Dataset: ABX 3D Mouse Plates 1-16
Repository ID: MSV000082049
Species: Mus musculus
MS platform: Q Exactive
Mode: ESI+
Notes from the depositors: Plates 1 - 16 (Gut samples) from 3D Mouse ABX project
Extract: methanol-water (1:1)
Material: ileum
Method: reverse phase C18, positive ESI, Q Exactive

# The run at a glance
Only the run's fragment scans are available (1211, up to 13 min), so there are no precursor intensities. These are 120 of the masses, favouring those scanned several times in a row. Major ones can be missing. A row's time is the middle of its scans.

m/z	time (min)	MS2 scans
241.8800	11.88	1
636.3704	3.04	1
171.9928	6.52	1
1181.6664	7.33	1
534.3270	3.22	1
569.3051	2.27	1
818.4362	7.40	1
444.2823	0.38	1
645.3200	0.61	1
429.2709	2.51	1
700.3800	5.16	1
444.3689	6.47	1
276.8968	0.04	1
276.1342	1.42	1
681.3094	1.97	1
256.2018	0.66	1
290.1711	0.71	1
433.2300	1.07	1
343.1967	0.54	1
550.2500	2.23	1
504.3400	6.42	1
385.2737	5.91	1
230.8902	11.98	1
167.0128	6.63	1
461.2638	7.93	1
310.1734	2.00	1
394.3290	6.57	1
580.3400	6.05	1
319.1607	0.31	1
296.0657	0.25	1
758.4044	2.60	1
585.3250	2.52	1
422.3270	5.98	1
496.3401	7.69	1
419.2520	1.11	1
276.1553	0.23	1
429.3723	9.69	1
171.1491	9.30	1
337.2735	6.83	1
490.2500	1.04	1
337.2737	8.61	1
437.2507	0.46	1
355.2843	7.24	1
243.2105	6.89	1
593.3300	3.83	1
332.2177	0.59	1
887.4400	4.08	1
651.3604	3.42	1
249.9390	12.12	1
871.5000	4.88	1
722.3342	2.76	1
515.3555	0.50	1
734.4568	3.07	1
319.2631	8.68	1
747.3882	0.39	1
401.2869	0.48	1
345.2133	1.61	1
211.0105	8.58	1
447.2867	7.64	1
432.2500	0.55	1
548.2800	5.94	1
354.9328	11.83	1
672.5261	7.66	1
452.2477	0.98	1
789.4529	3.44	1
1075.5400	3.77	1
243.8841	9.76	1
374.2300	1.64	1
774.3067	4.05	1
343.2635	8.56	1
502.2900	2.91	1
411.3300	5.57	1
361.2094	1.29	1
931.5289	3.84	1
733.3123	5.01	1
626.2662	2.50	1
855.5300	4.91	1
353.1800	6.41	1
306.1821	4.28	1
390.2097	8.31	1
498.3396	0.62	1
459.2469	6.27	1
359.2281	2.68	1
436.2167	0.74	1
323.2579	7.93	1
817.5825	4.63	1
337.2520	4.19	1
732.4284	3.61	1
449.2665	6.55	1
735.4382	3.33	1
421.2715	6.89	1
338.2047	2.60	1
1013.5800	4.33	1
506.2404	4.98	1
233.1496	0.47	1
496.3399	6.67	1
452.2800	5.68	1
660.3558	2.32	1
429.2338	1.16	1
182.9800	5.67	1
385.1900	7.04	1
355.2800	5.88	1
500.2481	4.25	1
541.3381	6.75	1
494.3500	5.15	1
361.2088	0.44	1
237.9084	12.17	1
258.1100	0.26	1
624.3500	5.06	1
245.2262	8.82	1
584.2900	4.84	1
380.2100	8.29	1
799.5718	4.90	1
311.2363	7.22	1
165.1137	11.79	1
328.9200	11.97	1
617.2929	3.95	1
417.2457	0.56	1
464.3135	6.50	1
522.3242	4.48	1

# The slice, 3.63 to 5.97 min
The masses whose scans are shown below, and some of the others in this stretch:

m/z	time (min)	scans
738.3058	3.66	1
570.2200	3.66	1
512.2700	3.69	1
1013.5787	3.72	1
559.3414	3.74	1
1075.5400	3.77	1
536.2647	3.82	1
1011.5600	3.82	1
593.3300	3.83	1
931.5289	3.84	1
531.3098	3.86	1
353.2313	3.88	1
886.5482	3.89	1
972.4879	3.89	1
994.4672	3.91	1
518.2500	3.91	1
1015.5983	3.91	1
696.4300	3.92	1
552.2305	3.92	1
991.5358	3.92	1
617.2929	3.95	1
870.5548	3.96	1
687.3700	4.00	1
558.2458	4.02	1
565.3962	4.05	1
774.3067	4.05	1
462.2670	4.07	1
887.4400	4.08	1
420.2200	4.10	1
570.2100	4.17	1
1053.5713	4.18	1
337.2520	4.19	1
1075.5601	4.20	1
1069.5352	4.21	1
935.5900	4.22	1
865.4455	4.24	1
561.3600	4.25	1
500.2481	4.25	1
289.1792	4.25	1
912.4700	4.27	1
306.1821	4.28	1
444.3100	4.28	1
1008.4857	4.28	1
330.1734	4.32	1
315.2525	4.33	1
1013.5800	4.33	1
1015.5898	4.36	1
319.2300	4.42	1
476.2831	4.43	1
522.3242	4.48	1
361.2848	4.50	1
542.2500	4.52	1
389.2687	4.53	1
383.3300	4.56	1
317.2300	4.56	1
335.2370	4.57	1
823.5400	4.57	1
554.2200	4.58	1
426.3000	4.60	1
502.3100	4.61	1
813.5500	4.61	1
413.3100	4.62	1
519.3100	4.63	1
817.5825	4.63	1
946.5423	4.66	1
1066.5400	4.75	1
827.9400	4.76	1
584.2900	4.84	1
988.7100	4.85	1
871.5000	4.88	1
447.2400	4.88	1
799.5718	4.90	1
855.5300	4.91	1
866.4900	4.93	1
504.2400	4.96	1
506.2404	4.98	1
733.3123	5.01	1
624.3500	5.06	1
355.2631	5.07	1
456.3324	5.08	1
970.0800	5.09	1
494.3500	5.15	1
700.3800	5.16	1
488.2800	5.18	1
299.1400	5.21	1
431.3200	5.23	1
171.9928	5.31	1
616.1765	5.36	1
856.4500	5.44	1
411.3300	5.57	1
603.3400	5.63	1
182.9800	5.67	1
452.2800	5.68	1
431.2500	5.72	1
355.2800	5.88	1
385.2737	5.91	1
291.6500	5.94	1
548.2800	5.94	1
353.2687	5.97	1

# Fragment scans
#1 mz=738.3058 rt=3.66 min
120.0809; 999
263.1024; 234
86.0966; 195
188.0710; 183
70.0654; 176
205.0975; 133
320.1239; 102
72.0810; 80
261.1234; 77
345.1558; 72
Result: Likely formula C35H43N7O11 ([M+H]+, ion C35H44N7O11+).
Peaks: m/z 320.1239 C15H18N3O5+; m/z 263.1024 C13H15N2O4+; m/z 261.1234 C14H17N2O3+; m/z 205.0975 C11H13N2O2+; m/z 188.0710 C11H10NO2+; m/z 120.0809 C8H10N+; m/z 86.0966 C5H12N+; m/z 72.0810 C4H10N+; m/z 70.0654 C4H8N+

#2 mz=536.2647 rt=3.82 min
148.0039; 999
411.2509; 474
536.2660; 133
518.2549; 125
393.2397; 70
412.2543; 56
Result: [M+Na]+ of C26H43NO7S; a weak lead is CC(CCC(=O)NCCS(=O)(=O)O)C1CCC2C3C(O)CC4CC(O)CCC4(C)C3CC(=O)C12C or something close to it.
Peaks: m/z 536.2660 C26H43NNaO7S+ precursor; m/z 518.2549 C26H41NNaO6S+; m/z 411.2509 C24H36NaO4+

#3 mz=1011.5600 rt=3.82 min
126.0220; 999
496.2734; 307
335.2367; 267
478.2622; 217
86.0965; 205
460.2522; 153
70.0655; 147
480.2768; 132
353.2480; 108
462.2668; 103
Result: Fragments with one fitting formula: 86.0965 C5H12N+, 70.0655 C4H8N+. Often a marker: 86.0965 (leucine or isoleucine immonium); isomers are possible. No confident formula. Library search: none.

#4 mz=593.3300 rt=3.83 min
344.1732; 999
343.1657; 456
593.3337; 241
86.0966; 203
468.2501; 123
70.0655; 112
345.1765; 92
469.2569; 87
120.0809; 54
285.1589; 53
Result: Likely formula C33H44N4O6 ([M+H]+, ion C33H45N4O6+).
Structure candidates for C33H44N4O6 [M+H]+, most likely first: CCC1=C(C)C(Cc2[nH]c(C=C3N=C(CC4NC(=O)C(C)C4CC)C(C)=C3CCC(=O)O)c(CCC(=O)O)c2C)NC1=O (in silico) (16%); something else (84%)
Peaks: m/z 593.3337 C33H45N4O6+ precursor; m/z 468.2501 C26H34N3O5+; m/z 344.1732 C19H24N2O4+•; m/z 343.1657 C19H23N2O4+; m/z 285.1589 C17H21N2O2+; m/z 120.0809 C8H10N+; m/z 86.0966 C5H12N+; m/z 70.0655 C4H8N+

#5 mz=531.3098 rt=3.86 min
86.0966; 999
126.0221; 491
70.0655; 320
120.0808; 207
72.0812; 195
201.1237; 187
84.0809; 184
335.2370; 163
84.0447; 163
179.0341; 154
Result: Elutes with scan 2, and together they fit one molecule, C26H43NO7S, as [M+Na]+ there and [M+NH4]+ here. So this ion is probably C26H47N2O7S+.
Structure candidates for C26H43NO7S [M+NH4]+, most likely first: CC(CCC(=O)NCCS(=O)(=O)O)C1CCC2C3C(=O)C(O)C4CC(O)CCC4(C)C3CCC12C (in silico) (10%); 7-oxo-taurodeoxycholate, CC(CCC(=O)NCCS(=O)(=O)O)C1CCC2C3C(=O)CC4CC(O)CCC4(C)C3CC(O)C12C (7%); something else (83%)
Peaks: m/z 201.1237 C9H17N2O3+; m/z 179.0341 C9H7O4+; m/z 126.0221 C2H8NO3S+; m/z 120.0808 C8H10N+; m/z 86.0966 C5H12N+; m/z 84.0809 C5H10N+; m/z 84.0447 C4H6NO+; m/z 72.0812 C4H10N+; m/z 70.0655 C4H8N+

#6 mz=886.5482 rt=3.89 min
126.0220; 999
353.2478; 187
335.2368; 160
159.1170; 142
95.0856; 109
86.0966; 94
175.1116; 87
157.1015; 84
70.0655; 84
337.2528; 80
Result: Fragments with one fitting formula: 159.1170 C12H15+, 157.1015 C12H13+, 95.0856 C7H11+, 86.0966 C5H12N+, 70.0655 C4H8N+. No confident formula. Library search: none.

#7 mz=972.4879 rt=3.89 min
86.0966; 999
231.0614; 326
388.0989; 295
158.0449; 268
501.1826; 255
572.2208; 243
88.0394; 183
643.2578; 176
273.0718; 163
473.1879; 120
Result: Ion formula probably C50H67N8O12+. The selected precursor is its M+1 isotope peak.

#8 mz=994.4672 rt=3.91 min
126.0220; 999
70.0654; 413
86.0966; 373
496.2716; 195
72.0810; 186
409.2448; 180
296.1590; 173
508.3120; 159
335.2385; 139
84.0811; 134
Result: Fragments with one fitting formula: 86.0966 C5H12N+, 84.0811 C5H10N+, 72.0810 C4H10N+, 70.0654 C4H8N+. Often a marker: 86.0966 (leucine or isoleucine immonium), 70.0654 (proline immonium); isomers are possible. No confident formula. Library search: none.

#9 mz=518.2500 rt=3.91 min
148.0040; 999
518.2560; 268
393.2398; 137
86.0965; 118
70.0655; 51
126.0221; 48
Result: Fragments with one fitting formula: 86.0965 C5H12N+, 70.0655 C4H8N+. No confident formula. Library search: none.

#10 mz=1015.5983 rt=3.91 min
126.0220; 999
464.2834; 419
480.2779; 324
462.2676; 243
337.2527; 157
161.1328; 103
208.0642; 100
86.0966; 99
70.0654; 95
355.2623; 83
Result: Fragments with one fitting formula: 161.1328 C12H17+, 86.0966 C5H12N+, 70.0654 C4H8N+. No confident formula. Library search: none.

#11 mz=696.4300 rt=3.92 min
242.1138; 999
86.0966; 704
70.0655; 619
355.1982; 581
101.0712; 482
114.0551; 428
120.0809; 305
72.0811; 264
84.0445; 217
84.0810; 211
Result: Ion formula probably C33H58N7O9+.
Peaks: m/z 355.1982 C16H27N4O5+; m/z 242.1138 C10H16N3O4+; m/z 120.0809 C8H10N+; m/z 114.0551 C5H8NO2+; m/z 101.0712 C4H9N2O+; m/z 86.0966 C5H12N+; m/z 84.0810 C5H10N+; m/z 84.0445 C4H6NO+; m/z 72.0811 C4H10N+; m/z 70.0655 C4H8N+

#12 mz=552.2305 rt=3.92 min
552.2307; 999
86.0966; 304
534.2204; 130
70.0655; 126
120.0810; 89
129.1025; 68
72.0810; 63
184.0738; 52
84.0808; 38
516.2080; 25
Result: Mass differences fit H2O to 534.2204. Fragments with one fitting formula: 129.1025 C6H13N2O+, 120.0810 C8H10N+, 86.0966 C5H12N+, 84.0808 C5H10N+, 72.0810 C4H10N+, 70.0655 C4H8N+. Often a marker: 120.0810 (phenylalanine immonium), 70.0655 (proline immonium); isomers are possible. Formula candidates: C24H34N5O10+, score 0.29. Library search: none.

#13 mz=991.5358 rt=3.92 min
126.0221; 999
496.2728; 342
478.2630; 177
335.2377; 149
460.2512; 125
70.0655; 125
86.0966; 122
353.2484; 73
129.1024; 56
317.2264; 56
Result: Ion formula probably C52H83N2O12S2+.
Peaks: m/z 460.2512 C26H38NO4S+; m/z 129.1024 C6H13N2O+; m/z 126.0221 C2H8NO3S+; m/z 86.0966 C5H12N+; m/z 70.0655 C4H8N+

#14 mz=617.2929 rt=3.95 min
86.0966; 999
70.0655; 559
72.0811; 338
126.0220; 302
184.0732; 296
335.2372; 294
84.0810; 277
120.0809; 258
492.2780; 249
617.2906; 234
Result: Ion formula probably C29H41N6O9+. The call may need more than this one scan.
Peaks: m/z 617.2906 C29H41N6O9+ precursor; m/z 335.2372 C24H31O+; m/z 120.0809 C8H10N+; m/z 86.0966 C5H12N+; m/z 84.0810 C5H10N+; m/z 72.0811 C4H10N+; m/z 70.0655 C4H8N+

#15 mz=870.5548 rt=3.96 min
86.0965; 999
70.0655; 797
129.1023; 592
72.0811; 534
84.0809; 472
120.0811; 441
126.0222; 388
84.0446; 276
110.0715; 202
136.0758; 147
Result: Fragments with one fitting formula: 136.0758 C8H10NO+, 129.1023 C6H13N2O+, 120.0811 C8H10N+, 110.0715 C5H8N3+, 86.0965 C5H12N+, 84.0809 C5H10N+, 84.0446 C4H6NO+, 72.0811 C4H10N+, 70.0655 C4H8N+. Often a marker: 120.0811 (phenylalanine immonium), 110.0715 (histidine immonium), 86.0965 (leucine or isoleucine immonium); isomers are possible. No confident formula. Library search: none.

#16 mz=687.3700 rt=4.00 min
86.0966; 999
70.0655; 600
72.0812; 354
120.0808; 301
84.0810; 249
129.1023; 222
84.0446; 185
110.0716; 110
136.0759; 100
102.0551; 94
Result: Fragments with one fitting formula: 136.0759 C8H10NO+, 129.1023 C6H13N2O+, 120.0808 C8H10N+, 110.0716 C5H8N3+, 102.0551 C4H8NO2+, 86.0966 C5H12N+, 84.0810 C5H10N+, 84.0446 C4H6NO+, 72.0812 C4H10N+, 70.0655 C4H8N+. Often a marker: 120.0808 (phenylalanine immonium), 86.0966 (leucine or isoleucine immonium), 84.0810 (lysine or pipecolate immonium); isomers are possible. Formula candidates: C33H55N2O13+, score 0.20. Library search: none.

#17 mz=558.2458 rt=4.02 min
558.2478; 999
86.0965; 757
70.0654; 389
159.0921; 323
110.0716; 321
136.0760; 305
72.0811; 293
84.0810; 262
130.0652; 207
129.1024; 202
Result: Fragments with one fitting formula: 159.0921 C10H11N2+, 136.0760 C8H10NO+, 130.0652 C9H8N+, 129.1024 C6H13N2O+, 110.0716 C5H8N3+, 86.0965 C5H12N+, 84.0810 C5H10N+, 72.0811 C4H10N+, 70.0654 C4H8N+. Often a marker: 159.0921 (tryptophan immonium), 136.0760 (tyrosine immonium), 130.0652 (indole methylene); isomers are possible. No confident formula. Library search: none.

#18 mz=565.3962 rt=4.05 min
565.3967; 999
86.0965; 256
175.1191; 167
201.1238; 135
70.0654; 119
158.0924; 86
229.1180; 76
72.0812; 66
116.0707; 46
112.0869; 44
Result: [M+H]+ of C30H52N4O6; a weak lead is Arg-CA, CC(CCC(=O)NC(CCCNC(=N)N)C(=O)O)C1CCC2C3C(O)CC4CC(O)CCC4(C)C3CC(O)C12C or something close to it.
Peaks: m/z 565.3967 C30H53N4O6+ precursor; m/z 229.1180 C10H17N2O4+; m/z 201.1238 C9H17N2O3+; m/z 175.1191 C6H15N4O2+; m/z 158.0924 C6H12N3O2+; m/z 116.0707 C5H10NO2+; m/z 112.0869 C5H10N3+; m/z 86.0965 C5H12N+; m/z 72.0812 C4H10N+; m/z 70.0654 C4H8N+

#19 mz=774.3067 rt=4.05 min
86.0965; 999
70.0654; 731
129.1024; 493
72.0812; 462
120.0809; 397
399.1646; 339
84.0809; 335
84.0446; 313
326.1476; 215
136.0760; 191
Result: Likely formula C36H45N7O11 ([M+Na]+, ion C36H45N7NaO11+). Likely class: Polypeptides. Another ion of the same compound would help confirm this.
Peaks: m/z 136.0760 C8H10NO+; m/z 129.1024 C6H13N2O+; m/z 120.0809 C8H10N+; m/z 86.0965 C5H12N+; m/z 84.0809 C5H10N+; m/z 84.0446 C4H6NO+; m/z 72.0812 C4H10N+; m/z 70.0654 C4H8N+

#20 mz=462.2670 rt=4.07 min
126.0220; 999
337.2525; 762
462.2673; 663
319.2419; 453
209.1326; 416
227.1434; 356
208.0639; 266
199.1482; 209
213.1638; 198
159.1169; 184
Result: Ion formula probably C26H40NO4S+.
Peaks: m/z 462.2673 C26H40NO4S+ precursor; m/z 337.2525 C24H33O+; m/z 319.2419 C24H31+; m/z 227.1434 C16H19O+; m/z 213.1638 C16H21+; m/z 209.1326 C16H17+; m/z 208.0639 C7H14NO4S+; m/z 199.1482 C15H19+; m/z 159.1169 C12H15+; m/z 126.0220 C2H8NO3S+

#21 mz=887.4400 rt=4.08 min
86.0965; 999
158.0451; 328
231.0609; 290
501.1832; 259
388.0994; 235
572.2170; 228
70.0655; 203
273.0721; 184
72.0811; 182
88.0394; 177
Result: Likely formula C38H62N8O16 ([M+H]+, ion C38H63N8O16+).
Peaks: m/z 231.0609 C8H11N2O6+; m/z 158.0451 C6H8NO4+; m/z 88.0394 C3H6NO2+; m/z 86.0965 C5H12N+; m/z 72.0811 C4H10N+; m/z 70.0655 C4H8N+

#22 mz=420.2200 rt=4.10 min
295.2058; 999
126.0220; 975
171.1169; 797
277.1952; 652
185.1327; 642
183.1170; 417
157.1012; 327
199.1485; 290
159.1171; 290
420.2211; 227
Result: Formula candidates: C23H34NO4S+, score 0.84; C26H31ClN3+, score 0.14. If right, neutral C23H33NO4S, [M+H]+. Assuming C23H34NO4S+: assigned product ions: 295.2058 C21H27O+, 277.1952 C21H25+, 199.1485 C15H19+, 185.1327 C14H17+, 183.1170 C14H15+, 171.1169 C13H15+, 159.1171 C12H15+, 157.1012 C12H13+, 126.0220 C2H8NO3S+. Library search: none.

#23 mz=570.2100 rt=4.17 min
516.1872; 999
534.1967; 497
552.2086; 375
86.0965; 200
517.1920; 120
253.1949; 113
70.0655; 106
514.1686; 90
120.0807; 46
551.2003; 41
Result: Fragments with one fitting formula: 86.0965 C5H12N+, 70.0655 C4H8N+. Often a marker: 86.0965 (leucine or isoleucine immonium); isomers are possible. No confident formula. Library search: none.

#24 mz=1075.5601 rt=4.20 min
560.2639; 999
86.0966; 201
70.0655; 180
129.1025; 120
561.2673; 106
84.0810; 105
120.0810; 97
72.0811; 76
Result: Fragments with one fitting formula: 129.1025 C6H13N2O+, 120.0810 C8H10N+, 86.0966 C5H12N+, 84.0810 C5H10N+, 72.0811 C4H10N+, 70.0655 C4H8N+. Often a marker: 86.0966 (leucine or isoleucine immonium), 70.0655 (proline immonium); isomers are possible. No confident formula. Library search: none.

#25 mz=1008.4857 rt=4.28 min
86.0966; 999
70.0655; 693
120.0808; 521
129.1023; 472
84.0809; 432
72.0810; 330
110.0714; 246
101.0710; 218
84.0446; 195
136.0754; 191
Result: Fragments with one fitting formula: 129.1023 C6H13N2O+, 120.0808 C8H10N+, 110.0714 C5H8N3+, 101.0710 C4H9N2O+, 86.0966 C5H12N+, 84.0809 C5H10N+, 84.0446 C4H6NO+, 72.0810 C4H10N+, 70.0655 C4H8N+. Often a marker: 120.0808 (phenylalanine immonium), 110.0714 (histidine immonium), 86.0966 (leucine or isoleucine immonium); isomers are possible. No confident formula. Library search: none.

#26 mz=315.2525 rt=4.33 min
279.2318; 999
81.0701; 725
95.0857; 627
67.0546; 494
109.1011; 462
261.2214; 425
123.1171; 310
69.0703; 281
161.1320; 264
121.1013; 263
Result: Composition C18H35O4+; not identified further.
Peaks: m/z 279.2318 C18H31O2+; m/z 261.2214 C18H29O+; m/z 161.1320 C12H17+; m/z 123.1171 C9H15+; m/z 121.1013 C9H13+; m/z 109.1011 C8H13+; m/z 95.0857 C7H11+; m/z 81.0701 C6H9+; m/z 69.0703 C5H9+; m/z 67.0546 C5H7+

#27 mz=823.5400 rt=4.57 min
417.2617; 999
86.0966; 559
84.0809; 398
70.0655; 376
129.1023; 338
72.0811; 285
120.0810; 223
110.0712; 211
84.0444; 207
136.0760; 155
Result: Fragments with one fitting formula: 136.0760 C8H10NO+, 129.1023 C6H13N2O+, 120.0810 C8H10N+, 110.0712 C5H8N3+, 86.0966 C5H12N+, 84.0809 C5H10N+, 84.0444 C4H6NO+, 72.0811 C4H10N+, 70.0655 C4H8N+. Often a marker: 136.0760 (tyrosine immonium), 120.0810 (phenylalanine immonium), 110.0712 (histidine immonium); isomers are possible. No confident formula. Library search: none.

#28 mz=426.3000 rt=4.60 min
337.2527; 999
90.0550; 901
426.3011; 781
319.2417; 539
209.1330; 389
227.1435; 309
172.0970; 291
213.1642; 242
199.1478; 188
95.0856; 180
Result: Likely formula C27H43NO5 ([M+H-2H2O]+, ion C27H40NO3+).
Peaks: m/z 426.3011 C27H40NO3+ precursor; m/z 337.2527 C24H33O+; m/z 319.2417 C24H31+; m/z 227.1435 C16H19O+; m/z 213.1642 C16H21+; m/z 209.1330 C16H17+; m/z 199.1478 C15H19+; m/z 172.0970 C8H14NO3+; m/z 95.0856 C7H11+; m/z 90.0550 C3H8NO2+

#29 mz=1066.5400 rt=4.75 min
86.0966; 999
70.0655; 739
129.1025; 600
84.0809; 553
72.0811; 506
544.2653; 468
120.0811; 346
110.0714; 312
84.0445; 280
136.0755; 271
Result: Ion formula probably C59H72N9O10+.
Peaks: m/z 136.0755 C8H10NO+; m/z 129.1025 C6H13N2O+; m/z 120.0811 C8H10N+; m/z 110.0714 C5H8N3+; m/z 86.0966 C5H12N+; m/z 84.0809 C5H10N+; m/z 84.0445 C4H6NO+; m/z 72.0811 C4H10N+; m/z 70.0655 C4H8N+

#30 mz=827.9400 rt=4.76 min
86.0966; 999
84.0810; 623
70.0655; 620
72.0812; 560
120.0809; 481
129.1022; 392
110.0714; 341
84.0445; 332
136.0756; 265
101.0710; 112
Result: Fragments with one fitting formula: 136.0756 C8H10NO+, 129.1022 C6H13N2O+, 120.0809 C8H10N+, 110.0714 C5H8N3+, 101.0710 C4H9N2O+, 86.0966 C5H12N+, 84.0810 C5H10N+, 84.0445 C4H6NO+, 72.0812 C4H10N+, 70.0655 C4H8N+. Often a marker: 136.0756 (tyrosine immonium), 120.0809 (phenylalanine immonium), 110.0714 (histidine immonium); isomers are possible. No confident formula. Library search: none.

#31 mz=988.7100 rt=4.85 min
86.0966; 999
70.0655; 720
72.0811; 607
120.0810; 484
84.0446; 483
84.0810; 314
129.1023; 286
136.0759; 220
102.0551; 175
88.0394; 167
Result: Fragments with one fitting formula: 136.0759 C8H10NO+, 129.1023 C6H13N2O+, 120.0810 C8H10N+, 102.0551 C4H8NO2+, 88.0394 C3H6NO2+, 86.0966 C5H12N+, 84.0810 C5H10N+, 84.0446 C4H6NO+, 72.0811 C4H10N+, 70.0655 C4H8N+. Often a marker: 136.0759 (tyrosine immonium), 120.0810 (phenylalanine immonium), 86.0966 (leucine or isoleucine immonium); isomers are possible. No confident formula. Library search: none.

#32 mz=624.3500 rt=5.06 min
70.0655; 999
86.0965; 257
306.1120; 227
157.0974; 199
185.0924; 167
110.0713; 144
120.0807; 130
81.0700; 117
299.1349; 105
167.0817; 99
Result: Ion formula probably C34H51NNaO8+. Another ion of the same compound would help confirm this.
Peaks: m/z 306.1120 C19H16NO3+; m/z 120.0807 C8H10N+; m/z 86.0965 C5H12N+; m/z 81.0700 C6H9+; m/z 70.0655 C4H8N+

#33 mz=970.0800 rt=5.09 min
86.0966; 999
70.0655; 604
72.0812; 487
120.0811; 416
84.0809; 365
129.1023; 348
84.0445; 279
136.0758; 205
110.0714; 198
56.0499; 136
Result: Fragments with one fitting formula: 136.0758 C8H10NO+, 129.1023 C6H13N2O+, 120.0811 C8H10N+, 110.0714 C5H8N3+, 86.0966 C5H12N+, 84.0809 C5H10N+, 84.0445 C4H6NO+, 72.0812 C4H10N+, 70.0655 C4H8N+, 56.0499 C3H6N+. Often a marker: 136.0758 (tyrosine immonium), 120.0811 (phenylalanine immonium), 110.0714 (histidine immonium); isomers are possible. No confident formula. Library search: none.

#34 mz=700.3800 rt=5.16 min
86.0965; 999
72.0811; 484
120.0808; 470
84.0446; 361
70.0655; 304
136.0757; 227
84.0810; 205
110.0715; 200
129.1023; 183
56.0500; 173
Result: Fragments with one fitting formula: 136.0757 C8H10NO+, 129.1023 C6H13N2O+, 120.0808 C8H10N+, 110.0715 C5H8N3+, 86.0965 C5H12N+, 84.0810 C5H10N+, 84.0446 C4H6NO+, 72.0811 C4H10N+, 70.0655 C4H8N+, 56.0500 C3H6N+. Often a marker: 136.0757 (tyrosine immonium), 120.0808 (phenylalanine immonium), 110.0715 (histidine immonium); isomers are possible. Formula candidates: C37H54N3O10+, score 0.09. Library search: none.

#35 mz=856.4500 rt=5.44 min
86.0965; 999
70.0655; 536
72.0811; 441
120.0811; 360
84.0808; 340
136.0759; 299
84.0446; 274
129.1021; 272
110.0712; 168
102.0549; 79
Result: Fragments with one fitting formula: 136.0759 C8H10NO+, 129.1021 C6H13N2O+, 120.0811 C8H10N+, 110.0712 C5H8N3+, 102.0549 C4H8NO2+, 86.0965 C5H12N+, 84.0808 C5H10N+, 84.0446 C4H6NO+, 72.0811 C4H10N+, 70.0655 C4H8N+. Often a marker: 136.0759 (tyrosine immonium), 120.0811 (phenylalanine immonium), 110.0712 (histidine immonium); isomers are possible. No confident formula. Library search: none.

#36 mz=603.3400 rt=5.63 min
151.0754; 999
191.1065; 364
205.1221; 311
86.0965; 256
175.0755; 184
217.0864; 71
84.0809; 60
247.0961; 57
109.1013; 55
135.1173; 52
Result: Fragments with one fitting formula: 135.1173 C10H15+, 109.1013 C8H13+, 86.0965 C5H12N+, 84.0809 C5H10N+. Often a marker: 86.0965 (leucine or isoleucine immonium); isomers are possible. No confident formula. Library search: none.

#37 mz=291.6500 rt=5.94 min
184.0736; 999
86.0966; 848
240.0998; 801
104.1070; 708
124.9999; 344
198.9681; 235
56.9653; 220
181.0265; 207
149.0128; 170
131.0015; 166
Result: Fragments with one fitting formula: 86.0966 C5H12N+. No confident formula. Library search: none.

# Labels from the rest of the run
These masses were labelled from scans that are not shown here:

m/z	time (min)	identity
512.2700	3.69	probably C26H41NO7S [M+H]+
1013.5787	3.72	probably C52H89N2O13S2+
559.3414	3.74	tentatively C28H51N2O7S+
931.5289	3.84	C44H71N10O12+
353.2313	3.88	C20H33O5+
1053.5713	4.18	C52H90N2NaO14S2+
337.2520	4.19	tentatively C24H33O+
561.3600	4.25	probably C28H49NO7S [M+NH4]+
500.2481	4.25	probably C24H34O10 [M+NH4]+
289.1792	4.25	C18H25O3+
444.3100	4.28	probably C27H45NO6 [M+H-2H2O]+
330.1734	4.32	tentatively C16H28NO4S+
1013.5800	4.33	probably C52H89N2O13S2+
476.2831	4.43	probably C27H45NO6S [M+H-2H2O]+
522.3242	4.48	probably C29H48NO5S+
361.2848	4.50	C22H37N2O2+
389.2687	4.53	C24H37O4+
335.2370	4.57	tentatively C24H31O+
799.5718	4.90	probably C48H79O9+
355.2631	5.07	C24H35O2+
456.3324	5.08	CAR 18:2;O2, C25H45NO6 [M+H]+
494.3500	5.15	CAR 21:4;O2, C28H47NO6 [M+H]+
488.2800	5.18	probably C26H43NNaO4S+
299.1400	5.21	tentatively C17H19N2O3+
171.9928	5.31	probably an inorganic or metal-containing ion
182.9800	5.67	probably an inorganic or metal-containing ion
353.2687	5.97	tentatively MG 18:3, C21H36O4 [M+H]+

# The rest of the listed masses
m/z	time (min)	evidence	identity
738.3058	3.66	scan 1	probably C35H43N7O11 [M+H]+
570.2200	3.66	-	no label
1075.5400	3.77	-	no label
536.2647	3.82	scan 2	tentatively CC(CCC(=O)NCCS(=O)(=O)O)C1CCC2C3C(O)CC4CC(O)CCC4(C)C3CC(=O)C12C or an isomer, C26H43NO7S [M+Na]+
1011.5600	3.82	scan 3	no label
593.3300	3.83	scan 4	probably C33H44N4O6 [M+H]+
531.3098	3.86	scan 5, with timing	probably [M+NH4]+ of the molecule that gives 536.2647 (C26H43NO7S)
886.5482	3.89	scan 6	no label
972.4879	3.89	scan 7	perhaps an isotope peak of C50H67N8O12+
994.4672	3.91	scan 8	no label
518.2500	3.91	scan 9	no label
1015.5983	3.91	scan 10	no label
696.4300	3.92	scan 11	tentatively C33H58N7O9+
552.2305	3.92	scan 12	no label
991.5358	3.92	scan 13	tentatively C52H83N2O12S2+
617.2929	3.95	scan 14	tentatively C29H41N6O9+
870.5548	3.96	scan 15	no label
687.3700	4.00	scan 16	no label
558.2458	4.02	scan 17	no label
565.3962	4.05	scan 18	tentatively Arg-CA or an isomer, C30H52N4O6 [M+H]+
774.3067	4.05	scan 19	probably C36H45N7O11 [M+Na]+
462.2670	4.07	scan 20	tentatively C26H40NO4S+
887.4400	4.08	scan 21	probably C38H62N8O16 [M+H]+
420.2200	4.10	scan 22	no label
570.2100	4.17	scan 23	no label
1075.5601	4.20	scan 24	no label
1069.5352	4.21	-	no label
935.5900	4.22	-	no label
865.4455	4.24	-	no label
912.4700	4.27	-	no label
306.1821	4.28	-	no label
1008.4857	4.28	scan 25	no label
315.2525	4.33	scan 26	C18H35O4+
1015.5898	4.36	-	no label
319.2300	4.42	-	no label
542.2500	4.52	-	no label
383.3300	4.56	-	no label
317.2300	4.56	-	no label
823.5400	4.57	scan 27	no label
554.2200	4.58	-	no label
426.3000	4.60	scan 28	probably C27H43NO5 [M+H-2H2O]+
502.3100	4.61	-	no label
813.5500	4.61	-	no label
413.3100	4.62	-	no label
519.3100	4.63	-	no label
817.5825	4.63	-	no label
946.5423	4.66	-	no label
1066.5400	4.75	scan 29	tentatively C59H72N9O10+
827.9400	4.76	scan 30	no label
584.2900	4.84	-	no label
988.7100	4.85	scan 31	no label
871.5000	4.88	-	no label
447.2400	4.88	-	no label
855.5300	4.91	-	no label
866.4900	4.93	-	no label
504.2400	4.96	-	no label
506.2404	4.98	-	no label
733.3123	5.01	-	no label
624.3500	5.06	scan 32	tentatively C34H51NNaO8+
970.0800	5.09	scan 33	no label
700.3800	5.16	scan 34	no label
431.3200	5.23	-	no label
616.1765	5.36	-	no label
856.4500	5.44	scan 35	no label
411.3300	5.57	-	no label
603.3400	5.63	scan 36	no label
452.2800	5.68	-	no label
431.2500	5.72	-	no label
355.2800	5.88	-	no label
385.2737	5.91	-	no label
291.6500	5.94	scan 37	no label
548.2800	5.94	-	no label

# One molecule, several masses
- At 3.82 min, 2 masses probably come from one molecule, tentatively CC(CCC(=O)NCCS(=O)(=O)O)C1CCC2C3C(O)CC4CC(O)CCC4(C)C3CC(=O)C12C or an isomer (C26H43NO7S): 536.2647 [M+Na]+ and 531.3098 [M+NH4]+.